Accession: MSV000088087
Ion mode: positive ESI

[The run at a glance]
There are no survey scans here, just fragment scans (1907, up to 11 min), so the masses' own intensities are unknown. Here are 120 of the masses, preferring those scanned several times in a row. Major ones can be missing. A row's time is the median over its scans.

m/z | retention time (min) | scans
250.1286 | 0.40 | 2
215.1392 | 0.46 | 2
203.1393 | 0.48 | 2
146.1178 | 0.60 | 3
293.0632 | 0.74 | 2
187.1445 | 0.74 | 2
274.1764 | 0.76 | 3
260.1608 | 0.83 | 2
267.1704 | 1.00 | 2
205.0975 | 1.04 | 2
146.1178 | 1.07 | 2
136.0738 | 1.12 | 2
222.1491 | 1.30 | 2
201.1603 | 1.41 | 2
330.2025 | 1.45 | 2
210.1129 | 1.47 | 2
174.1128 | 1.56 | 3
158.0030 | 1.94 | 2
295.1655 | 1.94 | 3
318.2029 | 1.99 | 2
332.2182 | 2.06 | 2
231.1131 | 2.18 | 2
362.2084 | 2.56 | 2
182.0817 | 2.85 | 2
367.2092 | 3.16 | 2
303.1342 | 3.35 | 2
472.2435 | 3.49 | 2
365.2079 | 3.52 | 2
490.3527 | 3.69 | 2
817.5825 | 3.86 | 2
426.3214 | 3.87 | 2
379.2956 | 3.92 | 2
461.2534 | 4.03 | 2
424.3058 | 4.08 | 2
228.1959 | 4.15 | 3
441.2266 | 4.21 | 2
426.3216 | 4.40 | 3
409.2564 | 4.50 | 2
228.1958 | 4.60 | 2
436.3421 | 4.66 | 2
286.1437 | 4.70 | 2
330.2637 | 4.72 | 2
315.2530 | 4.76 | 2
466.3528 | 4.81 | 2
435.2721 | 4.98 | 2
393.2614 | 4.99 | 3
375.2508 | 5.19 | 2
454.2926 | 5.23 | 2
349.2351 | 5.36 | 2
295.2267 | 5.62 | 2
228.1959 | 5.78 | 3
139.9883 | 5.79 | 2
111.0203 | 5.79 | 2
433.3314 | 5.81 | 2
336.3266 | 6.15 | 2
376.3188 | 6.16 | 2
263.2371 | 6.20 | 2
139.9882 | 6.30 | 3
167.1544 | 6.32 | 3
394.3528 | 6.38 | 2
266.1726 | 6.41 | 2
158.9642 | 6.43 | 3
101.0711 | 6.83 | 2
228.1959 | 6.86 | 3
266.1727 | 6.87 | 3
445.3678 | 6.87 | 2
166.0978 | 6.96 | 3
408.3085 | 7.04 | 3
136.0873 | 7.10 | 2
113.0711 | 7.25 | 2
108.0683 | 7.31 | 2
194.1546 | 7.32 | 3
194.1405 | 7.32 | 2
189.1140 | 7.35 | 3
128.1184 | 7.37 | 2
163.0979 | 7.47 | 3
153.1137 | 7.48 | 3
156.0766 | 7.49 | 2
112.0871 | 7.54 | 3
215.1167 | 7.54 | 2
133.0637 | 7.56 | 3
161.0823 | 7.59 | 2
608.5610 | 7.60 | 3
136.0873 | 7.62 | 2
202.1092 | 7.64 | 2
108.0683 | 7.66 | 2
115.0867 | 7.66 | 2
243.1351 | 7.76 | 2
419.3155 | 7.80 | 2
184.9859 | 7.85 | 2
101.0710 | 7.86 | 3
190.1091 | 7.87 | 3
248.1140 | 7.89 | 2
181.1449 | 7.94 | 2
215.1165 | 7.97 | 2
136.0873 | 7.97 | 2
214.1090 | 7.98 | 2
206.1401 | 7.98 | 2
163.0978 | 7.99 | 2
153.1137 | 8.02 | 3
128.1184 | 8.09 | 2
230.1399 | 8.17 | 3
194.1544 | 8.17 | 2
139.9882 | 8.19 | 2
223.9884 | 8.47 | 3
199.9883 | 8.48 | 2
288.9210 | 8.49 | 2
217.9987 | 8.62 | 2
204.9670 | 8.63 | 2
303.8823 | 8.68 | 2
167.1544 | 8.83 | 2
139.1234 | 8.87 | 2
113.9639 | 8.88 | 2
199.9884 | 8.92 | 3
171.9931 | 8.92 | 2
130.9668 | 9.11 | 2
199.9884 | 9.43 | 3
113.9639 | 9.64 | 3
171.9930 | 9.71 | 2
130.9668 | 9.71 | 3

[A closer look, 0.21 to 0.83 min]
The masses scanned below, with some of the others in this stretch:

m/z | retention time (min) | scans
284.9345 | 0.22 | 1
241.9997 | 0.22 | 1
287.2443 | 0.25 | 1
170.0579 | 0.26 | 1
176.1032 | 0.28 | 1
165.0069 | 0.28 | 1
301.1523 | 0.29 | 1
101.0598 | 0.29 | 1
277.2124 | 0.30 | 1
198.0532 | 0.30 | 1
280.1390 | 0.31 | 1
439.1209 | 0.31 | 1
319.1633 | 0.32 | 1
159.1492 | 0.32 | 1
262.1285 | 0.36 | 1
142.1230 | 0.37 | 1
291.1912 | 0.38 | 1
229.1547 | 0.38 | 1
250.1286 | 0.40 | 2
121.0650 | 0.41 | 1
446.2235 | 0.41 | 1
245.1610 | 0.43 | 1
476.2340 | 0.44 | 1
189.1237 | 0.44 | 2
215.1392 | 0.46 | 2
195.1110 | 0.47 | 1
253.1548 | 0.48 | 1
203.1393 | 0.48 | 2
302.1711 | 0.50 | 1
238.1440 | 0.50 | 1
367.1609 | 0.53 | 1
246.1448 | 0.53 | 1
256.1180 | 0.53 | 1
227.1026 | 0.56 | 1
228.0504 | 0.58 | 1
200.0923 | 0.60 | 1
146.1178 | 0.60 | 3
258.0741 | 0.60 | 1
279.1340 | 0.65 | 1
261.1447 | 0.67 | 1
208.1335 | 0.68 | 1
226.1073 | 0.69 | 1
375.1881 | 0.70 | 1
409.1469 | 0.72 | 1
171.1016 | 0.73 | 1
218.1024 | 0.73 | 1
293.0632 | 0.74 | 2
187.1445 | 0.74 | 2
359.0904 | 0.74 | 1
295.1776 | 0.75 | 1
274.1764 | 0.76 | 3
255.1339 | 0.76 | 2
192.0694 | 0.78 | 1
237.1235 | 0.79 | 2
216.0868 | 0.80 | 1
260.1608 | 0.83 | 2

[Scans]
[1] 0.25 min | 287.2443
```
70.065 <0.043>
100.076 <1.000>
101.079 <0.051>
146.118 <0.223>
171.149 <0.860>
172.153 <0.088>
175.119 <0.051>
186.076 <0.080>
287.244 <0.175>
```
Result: [M+H]+ of C14H30N4O2, probably N1,N12-Diacetylspermine, CC(=O)NCCCNCCCCNCCCNC(C)=O. Likely class: Carboximidic acids and derivatives.
Peaks:
  70.065 = C4H8N+
  100.076 = C5H10NO+ (piece *CCCNC(C)=O)
  146.118 = C7H16NO2+ (C7H15N3 lost)
  171.149 = C9H19N2O+ (piece *CCCCNCCCNC(C)=O)
  175.119 = C6H15N4O2+ (C8H16 lost)
  287.244 = C14H31N4O2+ precursor
Ranked candidates for C14H30N4O2 [M+H]+:
  N1,N12-Diacetylspermine, CC(=O)NCCCNCCCCNCCCNC(C)=O, p=0.72
  none of these, p=0.28

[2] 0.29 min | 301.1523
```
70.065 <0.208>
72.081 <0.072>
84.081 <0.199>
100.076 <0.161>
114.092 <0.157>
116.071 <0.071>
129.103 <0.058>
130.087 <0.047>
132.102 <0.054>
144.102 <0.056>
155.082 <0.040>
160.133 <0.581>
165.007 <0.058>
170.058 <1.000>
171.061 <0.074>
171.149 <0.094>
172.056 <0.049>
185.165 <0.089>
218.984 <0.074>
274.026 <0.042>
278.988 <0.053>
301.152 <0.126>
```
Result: Ion formula probably C15H22N2NaO3+. This spectrum alone may not be enough to confirm it.
Peaks:
  70.065 = C4H8N+
  72.081 = C4H10N+
  84.081 = C5H10N+
  100.076 = C5H10NO+
  114.092 = C6H12NO+ (C9H10NNaO2 lost)
  116.071 = C5H10NO2+ (C10H12NNaO lost)
  129.103 = C6H13N2O+ (C9H9NaO2 lost)
  130.087 = C6H12NO2+ (C9H10NNaO lost)
  132.102 = C6H14NO2+ (C9H8NNaO lost)
  144.102 = C7H14NO2+ (C8H8NNaO lost)
  155.082 = C7H11N2O2+ (C8H11NaO lost)
  160.133 = C8H18NO2+ (C7H4NNaO lost)
  170.058 = C9H9NNaO+ (C6H13NO2 lost)
  171.149 = C9H19N2O+ (C6H3NaO2 lost)
  301.152 = C15H22N2NaO3+ precursor
Ranked candidates for C15H22N2O3 [M+Na]+:
  H-Leu-Phe-OH, CC(C)CC(N)C(=O)NC(Cc1ccccc1)C(=O)O, p=0.04
  H-Ile-Phe, CCC(C)C(N)C(=O)NC(Cc1ccccc1)C(=O)O, p=0.03
  Phenylalanylisoleucine, CCC(C)C(NC(=O)C(N)Cc1ccccc1)C(=O)O, p=0.03
  none of these, p=0.90

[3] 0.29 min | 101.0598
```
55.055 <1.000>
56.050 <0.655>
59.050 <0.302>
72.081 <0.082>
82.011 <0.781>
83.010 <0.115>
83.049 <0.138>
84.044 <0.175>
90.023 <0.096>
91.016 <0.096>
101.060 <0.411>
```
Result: Likely formula C5H8O2 ([M+H]+, ion C5H9O2+).

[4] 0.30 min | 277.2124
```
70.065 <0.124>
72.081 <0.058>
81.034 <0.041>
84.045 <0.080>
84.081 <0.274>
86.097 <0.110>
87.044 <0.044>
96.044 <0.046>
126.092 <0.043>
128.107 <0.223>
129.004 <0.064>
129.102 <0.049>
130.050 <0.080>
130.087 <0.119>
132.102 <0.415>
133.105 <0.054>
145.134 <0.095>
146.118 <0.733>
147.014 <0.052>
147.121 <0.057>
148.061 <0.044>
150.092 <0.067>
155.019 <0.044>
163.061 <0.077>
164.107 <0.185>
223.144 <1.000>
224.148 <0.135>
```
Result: Ion formula probably C13H29N2O4+. This ion alone may not settle the call.
Peaks:
  70.065 = C4H8N+
  72.081 = C4H10N+
  81.034 = C5H5O+
  84.045 = C4H6NO+
  84.081 = C5H10N+ (C8H19NO4 lost)
  86.097 = C5H12N+ (C8H17NO4 lost)
  87.044 = C4H7O2+ (C9H22N2O2 lost)
  96.044 = C5H6NO+
  126.092 = C7H12NO+
  128.107 = C7H14NO+ (C6H15NO3 lost)
  129.102 = C6H13N2O+ (C7H16O3 lost)
  130.050 = C5H8NO3+
  130.087 = C6H12NO2+ (C7H17NO2 lost)
  132.102 = C6H14NO2+ (C7H15NO2 lost)
  145.134 = C7H17N2O+ (C6H12O3 lost)
  146.118 = C7H16NO2+ (C6H13NO2 lost)
  148.061 = C5H10NO4+ (C8H19N lost)
  150.092 = C9H12NO+
  164.107 = C10H14NO+

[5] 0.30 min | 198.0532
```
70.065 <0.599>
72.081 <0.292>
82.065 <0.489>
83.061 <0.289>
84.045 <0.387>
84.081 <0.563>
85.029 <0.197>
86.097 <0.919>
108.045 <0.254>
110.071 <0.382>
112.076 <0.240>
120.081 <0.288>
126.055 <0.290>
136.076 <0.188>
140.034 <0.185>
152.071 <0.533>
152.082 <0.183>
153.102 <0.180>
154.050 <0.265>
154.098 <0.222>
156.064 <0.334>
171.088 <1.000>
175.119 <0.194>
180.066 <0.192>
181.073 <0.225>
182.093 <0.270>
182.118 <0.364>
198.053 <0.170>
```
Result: Low-mass fragments fit 154.050 C7H8NO3+, 140.034 C6H6NO3+, 126.055 C6H8NO2+, 110.071 C5H8N3+, 108.045 C6H6NO+, 86.097 C5H12N+, 84.081 C5H10N+, 84.045 C4H6NO+, 83.061 C4H7N2+, 72.081 C4H10N+, 70.065 C4H8N+. Often a marker: 110.071 (histidine immonium), 86.097 (leucine or isoleucine immonium), 84.081 (lysine or pipecolate immonium); isomers are possible. No confident formula. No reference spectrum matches.

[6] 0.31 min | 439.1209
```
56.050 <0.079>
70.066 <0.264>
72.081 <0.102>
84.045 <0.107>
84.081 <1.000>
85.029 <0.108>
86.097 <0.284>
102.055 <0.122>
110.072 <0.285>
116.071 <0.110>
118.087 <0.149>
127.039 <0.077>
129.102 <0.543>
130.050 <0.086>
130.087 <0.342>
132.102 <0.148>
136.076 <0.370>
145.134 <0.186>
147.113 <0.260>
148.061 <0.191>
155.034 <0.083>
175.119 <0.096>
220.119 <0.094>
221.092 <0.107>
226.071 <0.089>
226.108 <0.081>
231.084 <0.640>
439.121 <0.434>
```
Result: Candidate ion formulas, none certain: C16H19N6O9+ 0.64. Top candidate: [M+H]+ of C16H18N6O9. Assuming C16H19N6O9+: assigned ions: 231.084 C6H11N6O4+, 226.071 C10H12NO5+, 221.092 C11H13N2O3+, 155.034 C7H7O4+, 148.061 C5H10NO4+, 136.076 C8H10NO+, 132.102 C6H14NO2+, 130.087 C6H12NO2+, 130.050 C5H8NO3+, 129.102 C6H13N2O+, 127.039 C6H7O3+, 118.087 C5H12NO2+, 116.071 C5H10NO2+, 110.072 C5H8N3+, 102.055 C4H8NO2+, 86.097 C5H12N+, 85.029 C4H5O2+, 84.081 C5H10N+, 84.045 C4H6NO+, 72.081 C4H10N+, 70.066 C4H8N+, 56.050 C3H6N+. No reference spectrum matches.

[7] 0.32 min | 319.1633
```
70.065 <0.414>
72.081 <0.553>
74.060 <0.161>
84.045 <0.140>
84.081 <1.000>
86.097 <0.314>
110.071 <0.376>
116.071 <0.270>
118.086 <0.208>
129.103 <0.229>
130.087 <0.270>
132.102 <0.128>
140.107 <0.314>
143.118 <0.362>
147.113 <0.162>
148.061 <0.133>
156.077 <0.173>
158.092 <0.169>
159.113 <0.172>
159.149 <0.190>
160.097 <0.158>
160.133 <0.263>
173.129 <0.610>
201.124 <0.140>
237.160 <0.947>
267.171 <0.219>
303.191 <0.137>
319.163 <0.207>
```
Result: Low-mass fragments fit 173.129 C8H17N2O2+, 160.133 C8H18NO2+, 160.097 C7H14NO3+, 159.149 C8H19N2O+, 159.113 C7H15N2O2+, 158.092 C6H12N3O2+, 156.077 C6H10N3O2+, 148.061 C5H10NO4+, 147.113 C6H15N2O2+, 143.118 C7H15N2O+, 140.107 C8H14NO+, 132.102 C6H14NO2+, 130.087 C6H12NO2+, 129.103 C6H13N2O+, 118.086 C5H12NO2+, 116.071 C5H10NO2+, 110.071 C5H8N3+, 86.097 C5H12N+, 84.081 C5H10N+, 84.045 C4H6NO+, 74.060 C3H8NO+, 72.081 C4H10N+, 70.065 C4H8N+. Often a marker: 110.071 (histidine immonium), 86.097 (leucine or isoleucine immonium), 84.081 (lysine or pipecolate immonium); isomers are possible. No confident formula. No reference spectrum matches.

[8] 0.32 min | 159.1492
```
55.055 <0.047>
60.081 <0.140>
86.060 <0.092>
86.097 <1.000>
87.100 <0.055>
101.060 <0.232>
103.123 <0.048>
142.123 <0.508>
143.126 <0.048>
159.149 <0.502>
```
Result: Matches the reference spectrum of C3:0 Cadaverine. Formula C8H18N2O, ion [M+H]+, structure CCC(=O)NCCCCCN. No standard was run, so an isomer is possible.
Peaks:
  55.055 = C4H7+ (C4H12N2O lost)
  60.081 = C3H10N+ (C5H9NO lost)
  86.060 = C4H8NO+ (piece *CNC(=O)CC)
  86.097 = C5H12N+ (piece *CCCCCN)
  103.123 = C5H15N2+ (piece *NCCCCCN)
  142.123 = C8H16NO+ (NH3 lost)
  159.149 = C8H19N2O+ precursor

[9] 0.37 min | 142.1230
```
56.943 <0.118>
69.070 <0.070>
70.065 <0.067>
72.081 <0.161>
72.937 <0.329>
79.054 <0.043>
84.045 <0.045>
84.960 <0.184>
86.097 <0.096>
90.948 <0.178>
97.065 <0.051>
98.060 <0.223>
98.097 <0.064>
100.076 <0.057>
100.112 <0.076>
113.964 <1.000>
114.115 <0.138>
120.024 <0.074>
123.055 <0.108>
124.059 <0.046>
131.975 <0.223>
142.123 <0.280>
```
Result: Comes out with scan 8, and the two masses fit one molecule, C8H18N2O, as [M+H]+ there and [M+H-NH3]+ here. So this ion is probably C8H16NO+.

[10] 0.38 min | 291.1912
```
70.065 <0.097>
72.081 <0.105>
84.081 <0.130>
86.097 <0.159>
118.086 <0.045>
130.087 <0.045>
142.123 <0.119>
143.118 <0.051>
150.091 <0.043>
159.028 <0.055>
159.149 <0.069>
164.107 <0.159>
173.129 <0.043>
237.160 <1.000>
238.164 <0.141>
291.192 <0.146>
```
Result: Ion formula probably C13H27N2O5+.
Peaks:
  70.065 = C4H8N+
  72.081 = C4H10N+
  84.081 = C5H10N+
  86.097 = C5H12N+
  118.086 = C5H12NO2+ (C8H15NO3 lost)
  130.087 = C6H12NO2+ (C7H15NO3 lost)
  142.123 = C8H16NO+ (C5H11NO4 lost)
  143.118 = C7H15N2O+ (C6H12O4 lost)
  150.091 = C9H12NO+
  159.149 = C8H19N2O+ (C5H8O4 lost)
  164.107 = C10H14NO+
  173.129 = C8H17N2O2+ (C5H10O3 lost)
  237.160 = C13H21N2O2+ (3 H2O lost)
  291.192 = C13H27N2O5+ precursor
Ranked candidates for C13H26N2O5 [M+H]+:
  CCC(=O)NCCCCCNCC(=O)C(O)C(O)CO (in silico), p=0.13
  none of these, p=0.87

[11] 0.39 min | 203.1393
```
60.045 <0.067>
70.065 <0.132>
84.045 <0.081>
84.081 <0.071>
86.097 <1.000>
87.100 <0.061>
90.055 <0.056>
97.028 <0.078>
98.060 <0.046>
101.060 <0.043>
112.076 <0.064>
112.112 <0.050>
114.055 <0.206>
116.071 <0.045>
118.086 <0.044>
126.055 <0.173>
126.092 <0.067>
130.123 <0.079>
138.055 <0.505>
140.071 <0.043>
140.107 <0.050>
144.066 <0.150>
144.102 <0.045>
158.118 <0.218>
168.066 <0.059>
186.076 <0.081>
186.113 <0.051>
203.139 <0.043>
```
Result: Likely formula C9H18N2O3 ([M+H]+, ion C9H19N2O3+).
Peaks:
  60.045 = C2H6NO+ (C7H13NO2 lost)
  70.065 = C4H8N+ (C5H11NO3 lost)
  84.045 = C4H6NO+ (C5H13NO2 lost)
  84.081 = C5H10N+ (C4H9NO3 lost)
  86.097 = C5H12N+ (C4H7NO3 lost)
  90.055 = C3H8NO2+ (C6H11NO lost)
  97.028 = C5H5O2+
  98.060 = C5H8NO+ (C4H11NO2 lost)
  101.060 = C5H9O2+ (C4H10N2O lost)
  112.076 = C6H10NO+ (C3H9NO2 lost)
  112.112 = C7H14N+ (C2H5NO3 lost)
  114.055 = C5H8NO2+ (C4H11NO lost)
  116.071 = C5H10NO2+ (C4H9NO lost)
  118.086 = C5H12NO2+ (C4H7NO lost)
  126.055 = C6H8NO2+
  126.092 = C7H12NO+ (C2H7NO2 lost)
  130.123 = C7H16NO+ (C2H3NO2 lost)
  140.071 = C7H10NO2+
  140.107 = C8H14NO+ (CH5NO2 lost)
  144.066 = C6H10NO3+ (C3H9N lost)
  144.102 = C7H14NO2+ (C2H5NO lost)
  158.118 = C8H16NO2+ (CH3NO lost)
  186.113 = C9H16NO3+ (NH3 lost)
  203.139 = C9H19N2O3+ precursor

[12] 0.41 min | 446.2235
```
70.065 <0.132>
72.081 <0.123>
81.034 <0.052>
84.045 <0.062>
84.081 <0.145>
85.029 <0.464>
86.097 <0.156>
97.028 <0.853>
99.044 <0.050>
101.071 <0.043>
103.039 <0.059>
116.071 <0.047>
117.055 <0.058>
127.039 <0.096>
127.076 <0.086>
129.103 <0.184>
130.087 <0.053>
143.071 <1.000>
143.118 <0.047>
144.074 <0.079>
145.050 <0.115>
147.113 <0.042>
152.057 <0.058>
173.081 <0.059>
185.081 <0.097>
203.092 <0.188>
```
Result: Candidate ion formulas, none certain: C17H36NO12+ 0.71. Assuming C17H36NO12+: assigned ions: 203.092 C9H15O5+, 185.081 C9H13O4+, 173.081 C8H13O4+, 145.050 C6H9O4+, 143.071 C7H11O3+, 127.076 C7H11O2+, 127.039 C6H7O3+, 117.055 C5H9O3+, 103.039 C4H7O3+, 99.044 C5H7O2+, 97.028 C5H5O2+, 85.029 C4H5O2+, 81.034 C5H5O+. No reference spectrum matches.

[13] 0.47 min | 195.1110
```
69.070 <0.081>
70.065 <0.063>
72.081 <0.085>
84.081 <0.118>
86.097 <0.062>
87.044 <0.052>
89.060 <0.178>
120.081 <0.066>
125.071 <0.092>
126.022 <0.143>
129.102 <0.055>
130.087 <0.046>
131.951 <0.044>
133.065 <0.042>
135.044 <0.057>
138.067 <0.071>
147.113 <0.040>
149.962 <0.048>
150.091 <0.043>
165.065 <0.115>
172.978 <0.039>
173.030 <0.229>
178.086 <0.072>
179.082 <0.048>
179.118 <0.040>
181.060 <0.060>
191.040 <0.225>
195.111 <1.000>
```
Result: Composition C8H16N2NaO2+; not identified further. This ion alone may not settle the call.

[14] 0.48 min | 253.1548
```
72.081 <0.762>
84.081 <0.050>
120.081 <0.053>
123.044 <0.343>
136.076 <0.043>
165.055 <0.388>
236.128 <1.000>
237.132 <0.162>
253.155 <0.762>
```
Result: [M+H]+ of C13H20N2O3, probably N-(4-aminobutyl)-3-(3,4-dihydroxyphenyl)propanimidic acid, NCCCCNC(=O)CCc1ccc(O)c(O)c1.
Peaks:
  72.081 = C4H10N+ (piece *CCCCN)
  84.081 = C5H10N+ (C8H11NO3 lost)
  120.081 = C8H10N+ (C5H11NO3 lost)
  123.044 = C7H7O2+ (piece *Cc1ccc(O)c(O)c1)
  136.076 = C8H10NO+ (C5H11NO2 lost)
  165.055 = C9H9O3+ (piece *C(=O)CCc1ccc(O)c(O)c1)
  236.128 = C13H18NO3+ (NH3 lost)
  253.155 = C13H21N2O3+ precursor
Ranked candidates for C13H20N2O3 [M+H]+:
  N-(4-aminobutyl)-3-(3,4-dihydroxyphenyl)propanimidic acid, NCCCCNC(=O)CCc1ccc(O)c(O)c1, p=0.74
  none of these, p=0.26

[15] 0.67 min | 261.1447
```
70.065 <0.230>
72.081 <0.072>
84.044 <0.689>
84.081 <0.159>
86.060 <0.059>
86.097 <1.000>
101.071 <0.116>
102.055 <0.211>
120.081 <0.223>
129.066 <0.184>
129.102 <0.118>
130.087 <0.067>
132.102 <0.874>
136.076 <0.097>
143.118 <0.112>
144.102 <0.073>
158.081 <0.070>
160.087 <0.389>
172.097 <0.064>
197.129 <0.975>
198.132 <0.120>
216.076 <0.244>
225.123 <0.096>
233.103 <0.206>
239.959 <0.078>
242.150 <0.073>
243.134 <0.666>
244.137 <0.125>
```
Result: [M+H]+ of C11H20N2O5; a weak lead is Glu-Leu, CC(C)CC(NC(=O)C(N)CCC(=O)O)C(=O)O or something close to it.
Peaks:
  70.065 = C4H8N+ (C7H13NO5 lost)
  72.081 = C4H10N+ (C7H11NO5 lost)
  84.044 = C4H6NO+ (C7H15NO4 lost)
  84.081 = C5H10N+ (C6H11NO5 lost)
  86.060 = C4H8NO+ (C7H13NO4 lost)
  86.097 = C5H12N+ (C6H9NO5 lost)
  101.071 = C4H9N2O+ (C7H12O4 lost)
  102.055 = C4H8NO2+ (C7H13NO3 lost)
  120.081 = C8H10N+
  129.066 = C5H9N2O2+ (C6H12O3 lost)
  129.102 = C6H13N2O+ (C5H8O4 lost)
  130.087 = C6H12NO2+ (C5H9NO3 lost)
  132.102 = C6H14NO2+ (C5H7NO3 lost)
  136.076 = C8H10NO+
  143.118 = C7H15N2O+ (C4H6O4 lost)
  144.102 = C7H14NO2+ (C4H7NO3 lost)
  158.081 = C7H12NO3+ (C4H9NO2 lost)
  172.097 = C8H14NO3+ (C3H7NO2 lost)
  197.129 = C10H17N2O2+ (CH2O2 + H2O lost)
  225.123 = C11H17N2O3+ (2 H2O lost)
  243.134 = C11H19N2O4+ (H2O lost)

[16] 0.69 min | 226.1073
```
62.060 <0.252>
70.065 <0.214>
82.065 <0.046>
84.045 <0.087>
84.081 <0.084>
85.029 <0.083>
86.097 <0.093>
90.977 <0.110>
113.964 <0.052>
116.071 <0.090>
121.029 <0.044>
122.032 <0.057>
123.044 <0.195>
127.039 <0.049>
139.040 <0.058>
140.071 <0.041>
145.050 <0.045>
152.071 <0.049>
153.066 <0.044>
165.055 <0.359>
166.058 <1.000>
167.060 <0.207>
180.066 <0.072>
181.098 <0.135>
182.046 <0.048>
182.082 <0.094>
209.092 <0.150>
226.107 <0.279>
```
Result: Ion formula probably C11H16NO4+. Much of the strong signal is not assigned to this ion.

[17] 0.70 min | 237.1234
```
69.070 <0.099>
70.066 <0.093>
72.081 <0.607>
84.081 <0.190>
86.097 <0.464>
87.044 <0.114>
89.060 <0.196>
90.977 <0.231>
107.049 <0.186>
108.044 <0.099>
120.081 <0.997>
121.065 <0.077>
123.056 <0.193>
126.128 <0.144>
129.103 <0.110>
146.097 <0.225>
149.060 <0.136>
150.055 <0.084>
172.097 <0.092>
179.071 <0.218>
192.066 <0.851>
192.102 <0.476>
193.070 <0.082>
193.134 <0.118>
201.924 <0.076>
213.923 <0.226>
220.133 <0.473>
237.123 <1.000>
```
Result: Likely formula C12H16N2O3 ([M+H]+, ion C12H17N2O3+).
Peaks:
  69.070 = C5H9+ (C7H8N2O3 lost)
  70.066 = C4H8N+ (C8H9NO3 lost)
  72.081 = C4H10N+ (C8H7NO3 lost)
  84.081 = C5H10N+ (C7H7NO3 lost)
  86.097 = C5H12N+ (C7H5NO3 lost)
  87.044 = C4H7O2+ (C8H10N2O lost)
  107.049 = C7H7O+ (C5H10N2O2 lost)
  108.044 = C6H6NO+ (C6H11NO2 lost)
  120.081 = C8H10N+ (C4H7NO3 lost)
  121.065 = C8H9O+ (C4H8N2O2 lost)
  123.056 = C6H7N2O+ (C6H10O2 lost)
  129.103 = C6H13N2O+ (C6H4O2 lost)
  146.097 = C10H12N+ (C2H5NO3 lost)
  149.060 = C9H9O2+ (C3H8N2O lost)
  150.055 = C8H8NO2+ (C4H9NO lost)
  172.097 = C8H14NO3+ (C4H3N lost)
  179.071 = C10H11O3+ (C2H6N2 lost)
  192.066 = C10H10NO3+ (C2H7N lost)
  192.102 = C11H14NO2+ (CH3NO lost)
  193.134 = C11H17N2O+ (CO2 lost)
  237.123 = C12H17N2O3+ precursor

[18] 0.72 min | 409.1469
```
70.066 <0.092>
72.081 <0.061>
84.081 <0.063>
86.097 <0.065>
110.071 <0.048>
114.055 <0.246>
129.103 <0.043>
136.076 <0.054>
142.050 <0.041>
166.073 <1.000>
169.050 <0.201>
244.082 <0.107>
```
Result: Low-mass fragments fit 169.050 C8H9O4+, 166.073 C6H8N5O+, 136.076 C8H10NO+, 114.055 C5H8NO2+, 86.097 C5H12N+, 84.081 C5H10N+, 72.081 C4H10N+, 70.066 C4H8N+. Candidate ion formulas, none certain: C16H21N6O7+ 0.41. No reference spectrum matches.

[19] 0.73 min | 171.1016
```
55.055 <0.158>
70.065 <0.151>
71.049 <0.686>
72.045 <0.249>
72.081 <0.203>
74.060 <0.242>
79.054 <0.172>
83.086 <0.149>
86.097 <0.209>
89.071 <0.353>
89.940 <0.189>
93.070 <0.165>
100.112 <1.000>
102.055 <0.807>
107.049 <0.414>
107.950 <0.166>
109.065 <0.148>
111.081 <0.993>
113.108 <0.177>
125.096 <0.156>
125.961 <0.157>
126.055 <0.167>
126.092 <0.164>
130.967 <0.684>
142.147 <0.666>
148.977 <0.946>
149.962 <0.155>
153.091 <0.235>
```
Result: Losses from the precursor: H2O to 153.091, CH2O2 to 125.096, C2H4O2 to 111.081. Low-mass fragments fit 126.092 C7H12NO+, 126.055 C6H8NO2+, 125.096 C8H13O+, 113.108 C6H13N2+, 111.081 C7H11O+, 109.065 C7H9O+, 102.055 C4H8NO2+, 93.070 C7H9+, 83.086 C6H11+, 79.054 C6H7+, 71.049 C4H7O+, 55.055 C4H7+. No confident formula. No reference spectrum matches.

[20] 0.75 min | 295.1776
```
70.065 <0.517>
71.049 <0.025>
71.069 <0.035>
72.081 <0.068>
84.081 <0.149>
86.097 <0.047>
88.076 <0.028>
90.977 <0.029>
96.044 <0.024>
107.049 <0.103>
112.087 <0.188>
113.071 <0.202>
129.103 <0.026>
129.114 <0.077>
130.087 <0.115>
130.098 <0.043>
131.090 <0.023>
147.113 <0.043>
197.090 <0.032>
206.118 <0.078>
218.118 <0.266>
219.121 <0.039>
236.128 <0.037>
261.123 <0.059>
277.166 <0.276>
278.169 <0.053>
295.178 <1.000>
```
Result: Low-mass fragments fit 147.113 C6H15N2O2+, 130.098 C5H12N3O+, 130.087 C6H12NO2+, 129.114 C5H13N4+, 129.103 C6H13N2O+, 113.071 C5H9N2O+, 112.087 C5H10N3+, 107.049 C7H7O+, 88.076 C4H10NO+, 86.097 C5H12N+, 84.081 C5H10N+, 72.081 C4H10N+, 70.065 C4H8N+. Often a marker: 84.081 (lysine or pipecolate immonium), 70.065 (proline immonium); isomers are possible. No confident formula. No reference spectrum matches.

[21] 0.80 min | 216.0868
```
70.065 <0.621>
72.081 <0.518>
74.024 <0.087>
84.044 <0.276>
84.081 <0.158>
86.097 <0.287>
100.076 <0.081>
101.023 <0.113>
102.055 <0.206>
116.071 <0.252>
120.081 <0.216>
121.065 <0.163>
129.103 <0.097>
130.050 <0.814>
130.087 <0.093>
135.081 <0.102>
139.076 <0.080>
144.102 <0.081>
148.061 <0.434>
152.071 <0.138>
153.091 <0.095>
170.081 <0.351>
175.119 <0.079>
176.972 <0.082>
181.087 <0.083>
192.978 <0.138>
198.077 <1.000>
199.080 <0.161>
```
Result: [M+H]+ of C9H13NO5, probably Succinyl-L-proline, O=C(O)CCC(=O)N1CCCC1C(=O)O. Likely class: Carboxylic acids and derivatives.
Peaks:
  70.065 = C4H8N+ pyrrolinium (proline/pyrrolidine immonium)
  72.081 = C4H10N+ (C5H4O5 lost)
  74.024 = C2H4NO2+ (C7H10O3 lost)
  84.044 = C4H6NO+ (C5H8O4 lost)
  84.081 = C5H10N+ (C4H4O5 lost)
  86.097 = C5H12N+ (C4H2O5 lost)
  100.076 = C5H10NO+ (C4H4O4 lost)
  101.023 = C4H5O3+ (piece *C(=O)CCC(=O)O)
  102.055 = C4H8NO2+ (C5H6O3 lost)
  116.071 = C5H10NO2+ (piece *N1CCCC1C(=O)O)
  120.081 = C8H10N+ (CH4O5 lost)
  121.065 = C8H9O+ (CH5NO4 lost)
  130.050 = C5H8NO3+ (C4H6O2 lost)
  130.087 = C6H12NO2+ (C3H2O3 lost)
  139.076 = C8H11O2+ (CH3NO3 lost)
  144.102 = C7H14NO2+ (C2O3 lost)
  148.061 = C5H10NO4+ (C4H4O lost)
  152.071 = C8H10NO2+ (CH2O2 + H2O lost)
  170.081 = C8H12NO3+ (CH2O2 lost)
  198.077 = C9H12NO4+ (H2O lost)
Ranked candidates for C9H13NO5 [M+H]+:
  Succinyl-L-proline, O=C(O)CCC(=O)N1CCCC1C(=O)O, p=0.81
  none of these, p=0.19

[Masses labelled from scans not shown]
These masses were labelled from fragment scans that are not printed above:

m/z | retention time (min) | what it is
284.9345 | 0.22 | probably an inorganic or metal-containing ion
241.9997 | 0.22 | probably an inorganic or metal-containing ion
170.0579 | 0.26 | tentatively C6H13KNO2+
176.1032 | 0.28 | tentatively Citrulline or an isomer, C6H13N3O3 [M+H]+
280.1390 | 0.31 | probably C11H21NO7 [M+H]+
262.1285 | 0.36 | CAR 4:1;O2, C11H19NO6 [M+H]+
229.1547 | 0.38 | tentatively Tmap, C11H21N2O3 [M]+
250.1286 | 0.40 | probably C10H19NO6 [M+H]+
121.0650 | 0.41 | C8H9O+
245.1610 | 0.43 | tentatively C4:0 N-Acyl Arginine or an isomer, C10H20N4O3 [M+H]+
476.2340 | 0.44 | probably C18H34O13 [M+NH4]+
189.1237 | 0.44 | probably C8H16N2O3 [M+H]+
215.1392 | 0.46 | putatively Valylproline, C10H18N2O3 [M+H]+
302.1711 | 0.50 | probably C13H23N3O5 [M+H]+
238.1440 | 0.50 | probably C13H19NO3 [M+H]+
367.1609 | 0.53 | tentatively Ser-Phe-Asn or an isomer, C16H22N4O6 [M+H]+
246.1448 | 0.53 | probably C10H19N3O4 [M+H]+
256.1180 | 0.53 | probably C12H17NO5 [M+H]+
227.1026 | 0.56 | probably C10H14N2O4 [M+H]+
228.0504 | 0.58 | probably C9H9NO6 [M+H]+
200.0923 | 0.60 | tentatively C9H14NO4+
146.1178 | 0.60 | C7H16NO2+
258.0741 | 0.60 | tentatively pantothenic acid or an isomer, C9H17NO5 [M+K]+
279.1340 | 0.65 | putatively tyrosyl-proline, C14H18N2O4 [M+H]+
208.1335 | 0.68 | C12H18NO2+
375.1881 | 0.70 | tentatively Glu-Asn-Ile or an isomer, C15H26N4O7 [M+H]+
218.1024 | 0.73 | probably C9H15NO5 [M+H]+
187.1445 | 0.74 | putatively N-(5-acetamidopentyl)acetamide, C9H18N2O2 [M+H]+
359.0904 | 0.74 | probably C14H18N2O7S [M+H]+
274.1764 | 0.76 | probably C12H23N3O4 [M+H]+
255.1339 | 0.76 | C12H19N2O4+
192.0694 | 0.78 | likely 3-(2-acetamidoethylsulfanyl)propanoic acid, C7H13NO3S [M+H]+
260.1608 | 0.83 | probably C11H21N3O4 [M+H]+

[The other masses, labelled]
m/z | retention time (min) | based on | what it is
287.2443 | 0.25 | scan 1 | likely N1,N12-Diacetylspermine, C14H30N4O2 [M+H]+
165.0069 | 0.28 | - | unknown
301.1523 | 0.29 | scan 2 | tentatively C15H22N2NaO3+
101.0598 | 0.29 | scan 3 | probably C5H8O2 [M+H]+
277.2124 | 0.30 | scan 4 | tentatively C13H29N2O4+
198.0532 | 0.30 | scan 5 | unknown
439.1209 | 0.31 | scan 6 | unknown
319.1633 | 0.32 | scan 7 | unknown
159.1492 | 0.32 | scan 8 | putatively C3:0 Cadaverine, C8H18N2O [M+H]+
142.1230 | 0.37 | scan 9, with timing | probably [M+H-NH3]+ of the molecule that gives 159.1492 (putatively C3:0 Cadaverine)
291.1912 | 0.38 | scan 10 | tentatively C13H27N2O5+
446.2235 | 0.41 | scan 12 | unknown
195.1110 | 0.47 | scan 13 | probably C8H16N2NaO2+
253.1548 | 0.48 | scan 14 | likely N-(4-aminobutyl)-3-(3,4-dihydroxyphenyl)propanimidic acid, C13H20N2O3 [M+H]+
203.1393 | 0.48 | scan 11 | probably C9H18N2O3 [M+H]+
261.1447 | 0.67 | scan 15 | tentatively Glu-Leu or an isomer, C11H20N2O5 [M+H]+
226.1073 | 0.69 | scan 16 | tentatively C11H16NO4+ (the spectrum may be mixed)
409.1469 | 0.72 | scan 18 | unknown
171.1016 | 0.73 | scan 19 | unknown
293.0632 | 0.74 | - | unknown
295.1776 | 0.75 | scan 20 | unknown
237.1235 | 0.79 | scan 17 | probably C12H16N2O3 [M+H]+
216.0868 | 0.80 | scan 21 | likely Succinyl-L-proline, C9H13NO5 [M+H]+

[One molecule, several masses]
- At 0.32 min, 2 masses probably come from one molecule, putatively C3:0 Cadaverine (C8H18N2O): 159.1492 [M+H]+ and 142.1230 [M+H-NH3]+.